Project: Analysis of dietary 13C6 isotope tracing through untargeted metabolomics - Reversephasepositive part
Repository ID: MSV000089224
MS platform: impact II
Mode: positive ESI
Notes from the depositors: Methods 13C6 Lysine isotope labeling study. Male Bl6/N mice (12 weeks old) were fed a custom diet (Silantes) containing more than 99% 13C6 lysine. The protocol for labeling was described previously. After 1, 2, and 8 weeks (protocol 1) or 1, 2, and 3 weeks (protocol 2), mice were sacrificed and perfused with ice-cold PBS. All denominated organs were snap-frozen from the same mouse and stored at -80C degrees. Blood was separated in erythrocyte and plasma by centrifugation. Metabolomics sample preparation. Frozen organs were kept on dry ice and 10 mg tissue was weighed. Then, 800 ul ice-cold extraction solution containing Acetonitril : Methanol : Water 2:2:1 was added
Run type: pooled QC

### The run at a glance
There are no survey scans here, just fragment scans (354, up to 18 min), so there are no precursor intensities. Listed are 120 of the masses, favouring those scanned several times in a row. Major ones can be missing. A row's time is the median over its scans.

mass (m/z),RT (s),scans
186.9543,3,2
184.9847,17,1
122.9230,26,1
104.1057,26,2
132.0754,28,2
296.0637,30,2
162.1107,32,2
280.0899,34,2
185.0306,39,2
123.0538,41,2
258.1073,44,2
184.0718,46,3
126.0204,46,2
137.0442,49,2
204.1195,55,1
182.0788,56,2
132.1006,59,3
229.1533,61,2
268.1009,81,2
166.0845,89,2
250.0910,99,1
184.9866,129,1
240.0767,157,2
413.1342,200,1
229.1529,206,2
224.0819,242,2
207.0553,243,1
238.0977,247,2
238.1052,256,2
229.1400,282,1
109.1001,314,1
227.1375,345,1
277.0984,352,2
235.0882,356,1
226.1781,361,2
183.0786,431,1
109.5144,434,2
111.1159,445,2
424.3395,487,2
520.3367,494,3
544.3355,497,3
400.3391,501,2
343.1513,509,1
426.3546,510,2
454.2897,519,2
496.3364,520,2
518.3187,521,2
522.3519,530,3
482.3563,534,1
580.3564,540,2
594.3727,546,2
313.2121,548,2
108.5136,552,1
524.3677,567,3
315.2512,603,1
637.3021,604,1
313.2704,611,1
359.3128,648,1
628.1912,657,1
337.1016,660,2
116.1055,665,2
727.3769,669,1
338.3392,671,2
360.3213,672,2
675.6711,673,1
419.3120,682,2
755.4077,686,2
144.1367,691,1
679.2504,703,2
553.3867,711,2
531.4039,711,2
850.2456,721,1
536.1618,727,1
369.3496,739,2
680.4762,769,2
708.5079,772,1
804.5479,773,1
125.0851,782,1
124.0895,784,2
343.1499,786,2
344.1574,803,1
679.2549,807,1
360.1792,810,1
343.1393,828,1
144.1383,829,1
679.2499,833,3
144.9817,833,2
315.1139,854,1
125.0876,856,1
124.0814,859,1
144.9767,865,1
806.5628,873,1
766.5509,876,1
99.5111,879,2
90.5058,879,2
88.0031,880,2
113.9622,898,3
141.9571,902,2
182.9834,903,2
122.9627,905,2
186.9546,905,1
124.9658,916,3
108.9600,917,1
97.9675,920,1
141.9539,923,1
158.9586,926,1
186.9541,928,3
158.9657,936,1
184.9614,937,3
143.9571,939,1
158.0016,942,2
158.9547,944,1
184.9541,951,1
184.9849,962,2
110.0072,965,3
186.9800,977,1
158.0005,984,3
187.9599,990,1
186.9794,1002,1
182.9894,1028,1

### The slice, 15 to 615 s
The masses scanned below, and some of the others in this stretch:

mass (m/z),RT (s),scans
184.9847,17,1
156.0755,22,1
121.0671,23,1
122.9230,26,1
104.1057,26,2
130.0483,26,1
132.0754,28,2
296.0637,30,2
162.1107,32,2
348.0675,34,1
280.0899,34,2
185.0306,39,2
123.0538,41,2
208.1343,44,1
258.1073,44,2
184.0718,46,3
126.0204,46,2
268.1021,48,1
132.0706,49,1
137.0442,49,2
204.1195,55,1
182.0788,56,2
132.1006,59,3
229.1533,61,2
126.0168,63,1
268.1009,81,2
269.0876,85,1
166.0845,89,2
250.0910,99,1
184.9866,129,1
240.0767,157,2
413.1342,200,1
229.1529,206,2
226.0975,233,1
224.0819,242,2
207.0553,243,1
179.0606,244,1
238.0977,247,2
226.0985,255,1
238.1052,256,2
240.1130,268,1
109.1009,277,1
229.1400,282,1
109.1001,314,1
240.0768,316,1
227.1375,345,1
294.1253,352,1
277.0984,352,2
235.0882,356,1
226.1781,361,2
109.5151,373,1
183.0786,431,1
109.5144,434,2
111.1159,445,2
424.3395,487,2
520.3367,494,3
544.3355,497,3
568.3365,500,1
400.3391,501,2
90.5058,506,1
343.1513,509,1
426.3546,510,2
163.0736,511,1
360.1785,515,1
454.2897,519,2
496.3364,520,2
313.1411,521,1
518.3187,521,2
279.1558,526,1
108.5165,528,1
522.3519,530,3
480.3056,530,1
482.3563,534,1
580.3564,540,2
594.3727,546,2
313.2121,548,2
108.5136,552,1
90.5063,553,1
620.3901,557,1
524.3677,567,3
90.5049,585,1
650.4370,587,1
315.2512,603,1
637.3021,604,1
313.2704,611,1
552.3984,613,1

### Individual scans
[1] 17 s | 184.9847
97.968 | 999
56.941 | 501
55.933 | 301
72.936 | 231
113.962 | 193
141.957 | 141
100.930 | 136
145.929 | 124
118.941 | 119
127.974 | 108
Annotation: Reads as inorganic or metal-containing ion. (p = 0.80)

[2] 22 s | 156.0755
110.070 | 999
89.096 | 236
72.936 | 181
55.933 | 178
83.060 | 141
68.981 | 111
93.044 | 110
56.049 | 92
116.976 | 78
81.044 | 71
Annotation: [M+H]+ of C6H9N3O2; best candidate, uncertain: histidine, NC(Cc1c[nH]cn1)C(=O)O. (p = 0.59).
Assigned peaks: 110.070 = C5H8N3+ (loss of CH2O2) | 93.044 = C5H5N2+ (loss of CH5NO2) | 83.060 = C4H7N2+ (loss of C2H3NO2) | 81.044 = C4H5N2+ (loss of C2H5NO2) | 56.049 = C3H6N+
Ranked candidates for C6H9N3O2 [M+H]+: 0.59 histidine, NC(Cc1c[nH]cn1)C(=O)O | 0.04 [2-amino-2-(1H-imidazol-5-yl)ethyl] formate, NC(COC=O)c1cnc[nH]1 | 0.03 2-amino-3-(2H-imidazol-2-yl)propanoic acid, NC(CC1N=CC=N1)C(=O)O | 0.34 none of these

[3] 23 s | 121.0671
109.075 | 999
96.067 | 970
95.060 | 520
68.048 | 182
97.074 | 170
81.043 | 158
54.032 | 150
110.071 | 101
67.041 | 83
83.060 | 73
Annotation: Unassigned.

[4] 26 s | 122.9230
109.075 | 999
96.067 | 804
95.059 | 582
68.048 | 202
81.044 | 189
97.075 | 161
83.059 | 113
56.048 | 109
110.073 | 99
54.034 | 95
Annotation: No confident match or formula.

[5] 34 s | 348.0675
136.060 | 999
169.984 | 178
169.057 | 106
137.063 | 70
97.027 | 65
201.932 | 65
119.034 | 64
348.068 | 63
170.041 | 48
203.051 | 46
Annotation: [M+H]+ of C10H14N5O7P, probably adenosine 5'-monophosphate, Nc1ncnc2c1ncn2C1OC(COP(=O)(O)O)C(O)C1O. (p = 0.75).
Assigned peaks: 348.068 = precursor | 136.060 = C5H6N5+ protonated adenine | 119.034 = C5H3N4+ | 97.027 = C5H5O2+
Ranked candidates for C10H14N5O7P [M+H]+: 0.75 adenosine 5'-monophosphate, Nc1ncnc2c1ncn2C1OC(COP(=O)(O)O)C(O)C1O | 0.05 2'-Adenylic acid, Nc1ncnc2c1ncn2C1OC(CO)C(O)C1OP(=O)(O)O | 0.04 3'-AMP, Nc1ncnc2c1ncn2C1OC(CO)C(OP(=O)(O)O)C1O | 0.03 7-(5-O-phosphono-ribofuranosyl)-7H-purin-2-amine, N=c1nc2ncn(C3OC(COP(=O)(O)O)C(O)C3O)c2c[nH]1 | 0.13 none of these

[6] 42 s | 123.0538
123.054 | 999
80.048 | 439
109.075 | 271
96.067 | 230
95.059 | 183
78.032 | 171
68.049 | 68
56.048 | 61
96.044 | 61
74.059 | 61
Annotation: [M+H]+ of C6H6N2O, probably Nicotinamide, NC(=O)c1cccnc1. (p = 0.73). Likely class: Pyridines and derivatives.
Assigned peaks: 123.054 = precursor | 96.044 = C5H6NO+ (loss of HCN) | 95.059 = C5H7N2+ (loss of CO) | 80.048 = C5H6N+ (loss of HNCO) | 78.032 = C5H4N+ (loss of CH3NO) | 68.049 = C4H6N+ (loss of C2HNO) | 56.048 = C3H6N+ (loss of C3HNO)
Ranked candidates for C6H6N2O [M+H]+: 0.73 Nicotinamide, NC(=O)c1cccnc1 | 0.08 1,4-dihydrofuro[3,4-b]pyrrol-6-imine, N=C1OCc2cc[nH]c21 | 0.06 Isonicotinamide, NC(=O)c1ccncc1 | 0.03 4H-furo[3,2-b]pyrrol-2-amine, Nc1cc2[nH]ccc2o1 | 0.10 none of these

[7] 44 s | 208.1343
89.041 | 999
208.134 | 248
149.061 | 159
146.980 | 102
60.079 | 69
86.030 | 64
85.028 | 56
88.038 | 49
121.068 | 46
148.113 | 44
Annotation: Tentative formulas, best first: C9H22NO2S+, score 0.29. Losses from the precursor: C3H9N to 149.061. Fragments with one fitting formula: 85.028 C4H5O2+.

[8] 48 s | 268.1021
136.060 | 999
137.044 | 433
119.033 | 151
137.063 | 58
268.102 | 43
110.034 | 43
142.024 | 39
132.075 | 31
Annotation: [M+H]+ of C10H13N5O4, probably Adenosine, Nc1ncnc2c1ncn2C1OC(CO)C(O)C1O. (p = 0.83). Likely class: Purine nucleosides.
Assigned peaks: 268.102 = precursor | 137.044 = C5H5N4O+ | 136.060 = C5H6N5+ protonated adenine | 110.034 = C4H4N3O+
Ranked candidates for C10H13N5O4 [M+H]+: 0.83 Adenosine, Nc1ncnc2c1ncn2C1OC(CO)C(O)C1O | 0.17 none of these

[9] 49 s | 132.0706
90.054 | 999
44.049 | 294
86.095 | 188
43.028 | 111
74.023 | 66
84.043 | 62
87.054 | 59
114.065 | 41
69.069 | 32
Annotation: Fragments with one fitting formula: 86.095 C5H12N+. Possible markers: 86.095 (leucine or isoleucine immonium).

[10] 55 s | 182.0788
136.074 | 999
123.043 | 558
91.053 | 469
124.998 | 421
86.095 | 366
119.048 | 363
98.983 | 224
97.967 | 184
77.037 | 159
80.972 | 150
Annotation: [M+H]+ of C9H11NO3, probably Tyrosine, NC(Cc1ccc(O)cc1)C(=O)O. (p = 0.86).
Assigned peaks: 136.074 = C8H10NO+ tyrosine immonium | 123.043 = C7H7O2+ (loss of C2H5NO) | 119.048 = C8H7O+ (loss of CH5NO2) | 91.053 = C7H7+ benzyl/tropylium
Ranked candidates for C9H11NO3 [M+H]+: 0.86 Tyrosine, NC(Cc1ccc(O)cc1)C(=O)O | 0.14 none of these

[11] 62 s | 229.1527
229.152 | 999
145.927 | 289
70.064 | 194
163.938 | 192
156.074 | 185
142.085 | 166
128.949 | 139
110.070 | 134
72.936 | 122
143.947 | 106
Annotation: Composition C11H21N2O3+; not identified further. A better scan would help confirm this.

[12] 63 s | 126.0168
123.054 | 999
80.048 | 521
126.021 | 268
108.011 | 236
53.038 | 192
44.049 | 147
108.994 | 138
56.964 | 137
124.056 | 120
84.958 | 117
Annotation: No annotation.

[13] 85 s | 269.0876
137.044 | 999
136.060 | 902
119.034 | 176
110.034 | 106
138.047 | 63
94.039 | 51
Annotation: [M+H]+ of C10H12N4O5, probably Inosine, O=c1nc[nH]c2c1ncn2C1OC(CO)C(O)C1O. (p = 0.89).
Assigned peaks: 137.044 = C5H5N4O+ (piece *n1cnc2c(=O)nc[nH]c21) | 119.034 = C5H3N4+ | 110.034 = C4H4N3O+ | 94.039 = C4H4N3+
Ranked candidates for C10H12N4O5 [M+H]+: 0.89 Inosine, O=c1nc[nH]c2c1ncn2C1OC(CO)C(O)C1O | 0.11 none of these

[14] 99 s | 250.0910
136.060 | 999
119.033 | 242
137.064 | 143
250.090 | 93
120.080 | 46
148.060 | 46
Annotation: No annotation.

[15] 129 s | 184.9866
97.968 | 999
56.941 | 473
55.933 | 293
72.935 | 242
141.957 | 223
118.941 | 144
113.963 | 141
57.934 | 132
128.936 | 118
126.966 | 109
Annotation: Reads as inorganic or metal-containing ion. (p = 0.80)

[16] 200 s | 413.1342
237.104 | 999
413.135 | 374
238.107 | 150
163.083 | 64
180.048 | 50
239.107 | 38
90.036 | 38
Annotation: Ion C18H25N2O7S+, likely [M+H]+ of C18H24N2O7S; structure open. (p = 0.77). Likely class: Organooxygen compounds.
Assigned peaks: 413.135 = precursor | 237.104 = C12H17N2OS+ | 180.048 = C5H10NO6+
Ranked candidates for C18H24N2O7S [M+H]+: 0.28 Cc1cc(OC2OC(C(=O)O)C(O)C(O)C2O)cc(C)c1NC1=NCCCS1 | 0.26 Cc1ccc(OC2OC(C(=O)O)C(O)C(O)C2O)c(C)c1NC1=NCCCS1 | 0.46 none of these

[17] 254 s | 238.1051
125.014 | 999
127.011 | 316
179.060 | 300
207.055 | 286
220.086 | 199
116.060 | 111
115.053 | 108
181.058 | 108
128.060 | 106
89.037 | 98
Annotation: Fragments with one fitting formula: 115.053 C9H7+, 89.037 C7H5+.

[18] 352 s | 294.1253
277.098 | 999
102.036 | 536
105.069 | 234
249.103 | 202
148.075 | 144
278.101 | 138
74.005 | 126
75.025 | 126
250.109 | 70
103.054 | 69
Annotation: Best ion formula, uncertain: C14H20N3O2S+. (p = 0.66).
Assigned peaks: 277.098 = C14H17N2O2S+ (loss of NH3) | 249.103 = C13H17N2OS+ (loss of CH3NO) | 148.075 = C9H10NO+ | 105.069 = C8H9+ | 103.054 = C8H7+ | 102.036 = C4H8NS+ | 75.025 = C3H7S+ | 74.005 = C2H4NS+

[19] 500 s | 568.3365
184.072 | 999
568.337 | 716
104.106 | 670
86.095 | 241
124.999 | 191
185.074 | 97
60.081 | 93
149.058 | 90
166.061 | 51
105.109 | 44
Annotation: A weak lead: LPC 22:6, C30H50NO7P, [M+H]+. (p = 0.55).
Assigned peaks: 568.337 = precursor | 184.072 = C5H15NO4P+ | 166.061 = C5H13NO3P+ | 149.058 = C9H9O2+ | 124.999 = C2H6O4P+ | 104.106 = C5H14NO+ | 86.095 = C5H12N+ | 60.081 = C3H10N+

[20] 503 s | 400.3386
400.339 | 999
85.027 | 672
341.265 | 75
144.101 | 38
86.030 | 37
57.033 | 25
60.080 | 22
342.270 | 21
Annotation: Composition C23H46NO4+; not identified further. (p = 1.00).
Assigned peaks: 400.339 = precursor | 341.265 = C20H37O4+ (loss of C3H9N) | 144.101 = C7H14NO2+ | 85.027 = C4H5O2+

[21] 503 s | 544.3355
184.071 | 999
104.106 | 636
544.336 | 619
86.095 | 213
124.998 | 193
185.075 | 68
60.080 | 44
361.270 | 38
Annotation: Level 3: LPC 20:4 | C28H50NO7P | [M+H]+.
Assigned peaks: 544.336 = precursor | 184.071 = C5H15NO4P+ | 124.998 = C2H6O4P+ | 104.106 = C5H14NO+ | 86.095 = C5H12N+ | 60.080 = C3H10N+

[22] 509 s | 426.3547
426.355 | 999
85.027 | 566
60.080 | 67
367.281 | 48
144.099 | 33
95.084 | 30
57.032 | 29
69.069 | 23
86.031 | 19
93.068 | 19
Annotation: Composition C25H48NO4+; not identified further. (p = 1.00). Likely class: Fatty Acyls.
Assigned peaks: 426.355 = precursor | 367.281 = C22H39O4+ (loss of C3H9N) | 144.099 = C7H14NO2+ | 95.084 = C7H11+ | 85.027 = C4H5O2+ | 69.069 = C5H9+ | 60.080 = C3H10N+ | 57.032 = C3H5O+

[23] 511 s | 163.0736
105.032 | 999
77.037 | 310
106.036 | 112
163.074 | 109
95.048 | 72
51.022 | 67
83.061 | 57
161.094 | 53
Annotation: Composition C10H11O2+; not identified further. May be an in-source fragment. (p = 1.00).
Assigned peaks: 163.074 = precursor | 105.032 = C7H5O+ (loss of C3H6O) | 95.048 = C6H7O+ (loss of C4H4O) | 77.037 = C6H5+ (loss of C4H6O2) | 51.022 = C4H3+

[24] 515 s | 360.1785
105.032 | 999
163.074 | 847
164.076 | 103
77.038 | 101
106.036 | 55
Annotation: Likely Di(propylene glycol) dibenzoate, CC(COCC(C)OC(=O)c1ccccc1)OC(=O)c1ccccc1 or a close isomer (C20H22O5, [M+NH4]+). (p = 0.82). Likely class: Benzene and substituted derivatives.
Assigned peaks: 163.074 = C10H11O2+ | 105.032 = C7H5O+ | 77.038 = C6H5+
Ranked candidates for C20H22O5 [M+NH4]+: 0.31 Di(propylene glycol) dibenzoate, CC(COCC(C)OC(=O)c1ccccc1)OC(=O)c1ccccc1 | 0.14 2-(2-benzoyloxypropoxy)propyl benzoate, CC(COC(=O)c1ccccc1)OCC(C)OC(=O)c1ccccc1 | 0.06 2-(1-benzoyloxypropan-2-yloxy)propyl benzoate, CC(COC(=O)c1ccccc1)OC(C)COC(=O)c1ccccc1 | 0.04 3-(3-benzoyloxypropoxy)propyl benzoate, O=C(OCCCOCCCOC(=O)c1ccccc1)c1ccccc1 | 0.45 none of these

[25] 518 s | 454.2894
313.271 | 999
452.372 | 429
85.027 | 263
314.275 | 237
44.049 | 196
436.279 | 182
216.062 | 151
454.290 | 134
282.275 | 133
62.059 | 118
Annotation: Fragments are those of a lysophosphatidylethanolamine. Mass fits LPE 16:0, C21H44NO7P, as [M+H]+.
Assigned peaks: 454.290 = precursor | 436.279 = C21H43NO6P+ (loss of H2O) | 313.271 = C19H37O3+ | 282.275 = C18H36NO+ | 216.062 = C5H15NO6P+ | 85.027 = C4H5O2+ | 62.059 = C2H8NO+ | 44.049 = C2H6N+

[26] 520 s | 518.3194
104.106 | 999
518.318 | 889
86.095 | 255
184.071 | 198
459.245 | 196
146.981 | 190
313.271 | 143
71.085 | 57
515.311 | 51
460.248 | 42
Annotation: LPC 16:0, C24H50NO7P, [M+Na]+ (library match). The spectrum gives chain length, not branching or attachment site. Class: lysophosphatidylcholine.
Assigned peaks: 518.318 = precursor | 459.245 = C21H41NaO7P+ (loss of C3H9N) | 313.271 = C19H37O3+ | 146.981 = C2H5NaO4P+ | 104.106 = C5H14NO+ | 86.095 = C5H12N+ | 71.085 = C5H11+

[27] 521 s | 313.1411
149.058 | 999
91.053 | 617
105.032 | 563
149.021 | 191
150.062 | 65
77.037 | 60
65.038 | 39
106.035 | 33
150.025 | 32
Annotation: Ion C19H21O4+, likely [M+H]+ of C19H20O4; structure open. (p = 0.95).
Assigned peaks: 149.058 = C9H9O2+ | 149.021 = C8H5O3+ | 105.032 = C7H5O+ | 91.053 = C7H7+ | 77.037 = C6H5+
Ranked candidates for C19H20O4 [M+H]+: 0.19 Neopentyl glycol dibenzoate, CC(C)(COC(=O)c1ccccc1)COC(=O)c1ccccc1 | 0.09 Benzyl butyl phthalate, CCCCOC(=O)c1ccccc1C(=O)OCc1ccccc1 | 0.72 none of these

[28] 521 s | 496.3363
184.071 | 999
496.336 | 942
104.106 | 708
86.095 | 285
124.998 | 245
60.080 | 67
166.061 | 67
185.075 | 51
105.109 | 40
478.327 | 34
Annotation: Elutes with scan 26, and the two masses fit one molecule, C24H50NO7P, as [M+Na]+ there and [M+H]+ here. LPC 16:0, C24H50NO7P, [M+H]+; lysophosphatidylcholine by its class-specific fragments. Branching and the place of the chain on the backbone are not determined.
Assigned peaks: 496.336 = precursor | 184.071 = C5H15NO4P+ | 166.061 = C5H13NO3P+ | 124.998 = C2H6O4P+ | 104.106 = C5H14NO+ | 86.095 = C5H12N+ | 60.080 = C3H10N+

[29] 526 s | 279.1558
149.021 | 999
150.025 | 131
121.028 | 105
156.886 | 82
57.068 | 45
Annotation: Ion C16H23O4+, likely [M+H]+ of C16H22O4; structure open. (p = 0.72). Likely class: Benzene and substituted derivatives.
Assigned peaks: 149.021 = C8H5O3+ | 121.028 = C7H5O2+

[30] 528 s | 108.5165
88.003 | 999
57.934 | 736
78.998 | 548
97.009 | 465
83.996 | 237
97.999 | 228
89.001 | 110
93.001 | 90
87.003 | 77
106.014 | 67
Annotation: Reads as inorganic or metal-containing ion. A better scan would help confirm this. (p = 0.78)

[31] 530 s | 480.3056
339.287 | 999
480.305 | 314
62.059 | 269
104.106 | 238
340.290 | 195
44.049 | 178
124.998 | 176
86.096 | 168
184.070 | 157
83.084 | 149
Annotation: Composition C23H47NO7P+; not identified further. (p = 1.00). Likely class: Glycerophospholipids.
Assigned peaks: 480.305 = precursor | 184.070 = C5H15NO4P+ | 124.998 = C2H6O4P+ | 104.106 = C5H14NO+ | 86.096 = C5H12N+ | 83.084 = C6H11+ | 62.059 = C2H8NO+ | 44.049 = C2H6N+

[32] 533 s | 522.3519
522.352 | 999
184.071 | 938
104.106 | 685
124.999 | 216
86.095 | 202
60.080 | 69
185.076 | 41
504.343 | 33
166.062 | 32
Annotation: lysophosphatidylcholine; LPC 18:1; C26H52NO7P; [M+H]+.
Assigned peaks: 522.352 = precursor | 184.071 = C5H15NO4P+ | 124.999 = C2H6O4P+ | 104.106 = C5H14NO+ | 86.095 = C5H12N+ | 60.080 = C3H10N+

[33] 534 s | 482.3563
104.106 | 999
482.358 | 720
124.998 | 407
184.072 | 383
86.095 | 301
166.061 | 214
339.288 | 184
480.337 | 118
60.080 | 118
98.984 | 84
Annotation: [M+H]+ of C24H52NO6P. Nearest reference: LPC O-16:0; the fit is partial.
Assigned peaks: 482.358 = precursor | 184.072 = C5H15NO4P+ | 166.061 = C5H13NO3P+ | 124.998 = C2H6O4P+ | 104.106 = C5H14NO+ | 98.984 = H4O4P+ | 86.095 = C5H12N+

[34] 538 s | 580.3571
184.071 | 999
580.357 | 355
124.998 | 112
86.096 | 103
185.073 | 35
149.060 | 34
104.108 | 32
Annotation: Ion C28H55NO9P+, likely [M+H]+ of C28H54NO9P; structure open. (p = 0.93).
Assigned peaks: 580.357 = precursor | 184.071 = C5H15NO4P+ | 124.998 = C2H6O4P+ | 86.096 = C5H12N+

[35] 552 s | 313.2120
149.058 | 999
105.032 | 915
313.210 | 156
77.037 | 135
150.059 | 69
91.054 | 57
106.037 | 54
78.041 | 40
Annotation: Tentative formulas, best first: C19H30NaO2+, score 0.09. Fragments with one fitting formula: 91.054 C7H7+, 77.037 C6H5+.

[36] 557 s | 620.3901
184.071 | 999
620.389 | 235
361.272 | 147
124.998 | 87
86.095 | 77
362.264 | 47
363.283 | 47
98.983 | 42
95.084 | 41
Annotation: Composition C31H59NO9P+; not identified further. (p = 0.98). Likely class: Glycerophospholipids.
Assigned peaks: 620.389 = precursor | 362.264 = C22H36NO3+ | 184.071 = C5H15NO4P+ | 124.998 = C2H6O4P+ | 98.983 = H4O4P+ | 95.084 = C7H11+ | 86.095 = C5H12N+

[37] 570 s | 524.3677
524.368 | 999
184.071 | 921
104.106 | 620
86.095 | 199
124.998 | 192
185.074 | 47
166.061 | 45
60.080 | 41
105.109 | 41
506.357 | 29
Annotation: [M+H]+ of LPC 18:0, C26H54NO7P (rule-based lipid annotation). Branching and the place of the chain on the backbone are not determined.
Assigned peaks: 524.368 = precursor | 184.071 = C5H15NO4P+ | 166.061 = C5H13NO3P+ | 124.998 = C2H6O4P+ | 104.106 = C5H14NO+ | 86.095 = C5H12N+ | 60.080 = C3H10N+

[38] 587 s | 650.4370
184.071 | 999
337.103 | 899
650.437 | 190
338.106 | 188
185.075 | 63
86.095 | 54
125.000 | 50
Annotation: Best ion formula, uncertain: C33H65NO9P+. A better scan would help confirm this.

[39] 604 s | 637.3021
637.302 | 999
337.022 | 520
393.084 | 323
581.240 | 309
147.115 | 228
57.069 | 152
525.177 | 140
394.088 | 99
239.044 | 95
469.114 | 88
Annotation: Ion C33H51O8P2+, likely [M+H]+ of C33H50O8P2; structure open. (p = 0.79).
Assigned peaks: 637.302 = precursor | 525.177 = C25H35O8P2+ | 469.114 = C21H27O8P2+ | 337.022 = C18H10O5P+ | 239.044 = C11H12O4P+ | 147.115 = C11H15+ | 57.069 = C4H9+
Ranked candidates for C33H50O8P2 [M+H]+: 0.48 CC(C)(C)c1ccc(OP2(=O)OCC3(CO2)COP(=O)(Oc2ccc(C(C)(C)C)cc2C(C)(C)C)OC3)c(C(C)(C)C)c1 | 0.52 none of these

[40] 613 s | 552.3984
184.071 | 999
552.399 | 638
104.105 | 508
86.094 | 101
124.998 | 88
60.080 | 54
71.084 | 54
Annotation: Lipid: LPC 20:0 (C28H58NO7P, [M+H]+). Branching and the place of the chain on the backbone are not determined.
Assigned peaks: 552.399 = precursor | 184.071 = C5H15NO4P+ | 124.998 = C2H6O4P+ | 104.105 = C5H14NO+ | 71.084 = C5H11+ | 60.080 = C3H10N+

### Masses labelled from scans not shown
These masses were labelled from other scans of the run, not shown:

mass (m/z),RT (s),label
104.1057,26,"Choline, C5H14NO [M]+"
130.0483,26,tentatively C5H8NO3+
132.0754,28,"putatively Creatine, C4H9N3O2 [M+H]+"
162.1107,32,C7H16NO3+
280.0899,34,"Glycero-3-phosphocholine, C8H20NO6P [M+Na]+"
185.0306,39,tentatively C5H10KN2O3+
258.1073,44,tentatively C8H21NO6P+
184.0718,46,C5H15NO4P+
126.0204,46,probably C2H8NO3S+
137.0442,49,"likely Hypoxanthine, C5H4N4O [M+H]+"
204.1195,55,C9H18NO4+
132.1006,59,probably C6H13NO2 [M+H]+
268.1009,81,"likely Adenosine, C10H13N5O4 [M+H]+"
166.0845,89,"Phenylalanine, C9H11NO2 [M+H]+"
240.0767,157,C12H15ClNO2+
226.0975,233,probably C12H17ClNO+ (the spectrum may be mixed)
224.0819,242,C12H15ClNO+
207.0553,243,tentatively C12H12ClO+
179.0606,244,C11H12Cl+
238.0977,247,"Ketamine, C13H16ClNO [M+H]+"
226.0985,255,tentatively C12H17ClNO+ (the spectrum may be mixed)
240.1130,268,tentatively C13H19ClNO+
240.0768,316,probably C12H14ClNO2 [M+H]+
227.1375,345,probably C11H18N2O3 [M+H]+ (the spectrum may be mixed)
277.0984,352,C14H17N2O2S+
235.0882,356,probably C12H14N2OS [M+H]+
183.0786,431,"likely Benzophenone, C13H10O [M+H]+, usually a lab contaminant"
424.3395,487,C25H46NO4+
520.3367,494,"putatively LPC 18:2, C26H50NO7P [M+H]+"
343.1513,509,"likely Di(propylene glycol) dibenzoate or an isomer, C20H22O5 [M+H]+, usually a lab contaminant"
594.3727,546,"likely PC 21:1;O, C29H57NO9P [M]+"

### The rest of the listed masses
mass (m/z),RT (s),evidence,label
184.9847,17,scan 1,probably an inorganic or metal-containing ion
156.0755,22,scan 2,"tentatively histidine, C6H9N3O2 [M+H]+"
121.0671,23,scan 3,unassigned
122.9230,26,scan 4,unassigned
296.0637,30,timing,probably [M+K]+ of the molecule that gives 280.0899 (Glycero-3-phosphocholine)
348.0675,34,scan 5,"likely adenosine 5'-monophosphate, C10H14N5O7P [M+H]+"
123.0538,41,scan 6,"likely Nicotinamide, C6H6N2O [M+H]+"
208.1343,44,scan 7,unassigned
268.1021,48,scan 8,"likely Adenosine, C10H13N5O4 [M+H]+"
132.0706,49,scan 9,unassigned
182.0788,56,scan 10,"likely Tyrosine, C9H11NO3 [M+H]+"
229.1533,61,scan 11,probably C11H21N2O3+
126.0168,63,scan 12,unassigned
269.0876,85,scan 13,"likely Inosine, C10H12N4O5 [M+H]+"
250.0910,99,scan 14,unassigned
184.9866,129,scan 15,probably an inorganic or metal-containing ion
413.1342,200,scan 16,probably C18H24N2O7S [M+H]+
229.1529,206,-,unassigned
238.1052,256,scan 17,unassigned
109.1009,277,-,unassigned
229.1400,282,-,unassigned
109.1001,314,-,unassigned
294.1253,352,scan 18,tentatively C14H20N3O2S+
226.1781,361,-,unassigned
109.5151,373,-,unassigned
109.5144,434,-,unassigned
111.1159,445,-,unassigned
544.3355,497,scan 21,"LPC 20:4, C28H50NO7P [M+H]+"
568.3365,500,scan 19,"tentatively LPC 22:6, C30H50NO7P [M+H]+"
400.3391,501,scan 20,C23H46NO4+
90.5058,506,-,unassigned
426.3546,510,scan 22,C25H48NO4+
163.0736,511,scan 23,C10H11O2+
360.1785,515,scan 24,"likely Di(propylene glycol) dibenzoate or an isomer, C20H22O5 [M+NH4]+, usually a lab contaminant"
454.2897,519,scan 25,"LPE 16:0, C21H44NO7P [M+H]+"
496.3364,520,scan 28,"LPC 16:0, C24H50NO7P [M+H]+"
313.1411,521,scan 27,probably C19H20O4 [M+H]+
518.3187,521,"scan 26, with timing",probably [M+Na]+ of the molecule that gives 496.3364 (LPC 16:0)
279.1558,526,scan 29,probably C16H22O4 [M+H]+
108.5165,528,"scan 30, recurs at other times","probably an inorganic or metal-containing ion (perhaps background, or a peak's tail)"
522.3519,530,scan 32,"LPC 18:1, C26H52NO7P [M+H]+"
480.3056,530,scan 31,C23H47NO7P+
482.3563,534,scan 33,"tentatively LPC O-16:0 or an isomer, C24H52NO6P [M+H]+"
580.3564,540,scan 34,probably C28H54NO9P [M+H]+
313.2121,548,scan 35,unassigned
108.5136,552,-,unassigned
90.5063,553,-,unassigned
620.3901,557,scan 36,C31H59NO9P+
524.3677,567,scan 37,"LPC 18:0, C26H54NO7P [M+H]+"
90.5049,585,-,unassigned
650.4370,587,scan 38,tentatively C33H65NO9P+
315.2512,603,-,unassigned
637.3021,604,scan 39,probably C33H50O8P2 [M+H]+
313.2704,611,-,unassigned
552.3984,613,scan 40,"LPC 20:0, C28H58NO7P [M+H]+"

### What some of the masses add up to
- At 34 s, 2 masses probably come from one molecule, Glycero-3-phosphocholine (C8H20NO6P): 280.0899 [M+Na]+ and 296.0637 [M+K]+.
- At 520 s, 2 masses probably come from one molecule, LPC 16:0 (C24H50NO7P): 496.3364 [M+H]+ and 518.3187 [M+Na]+.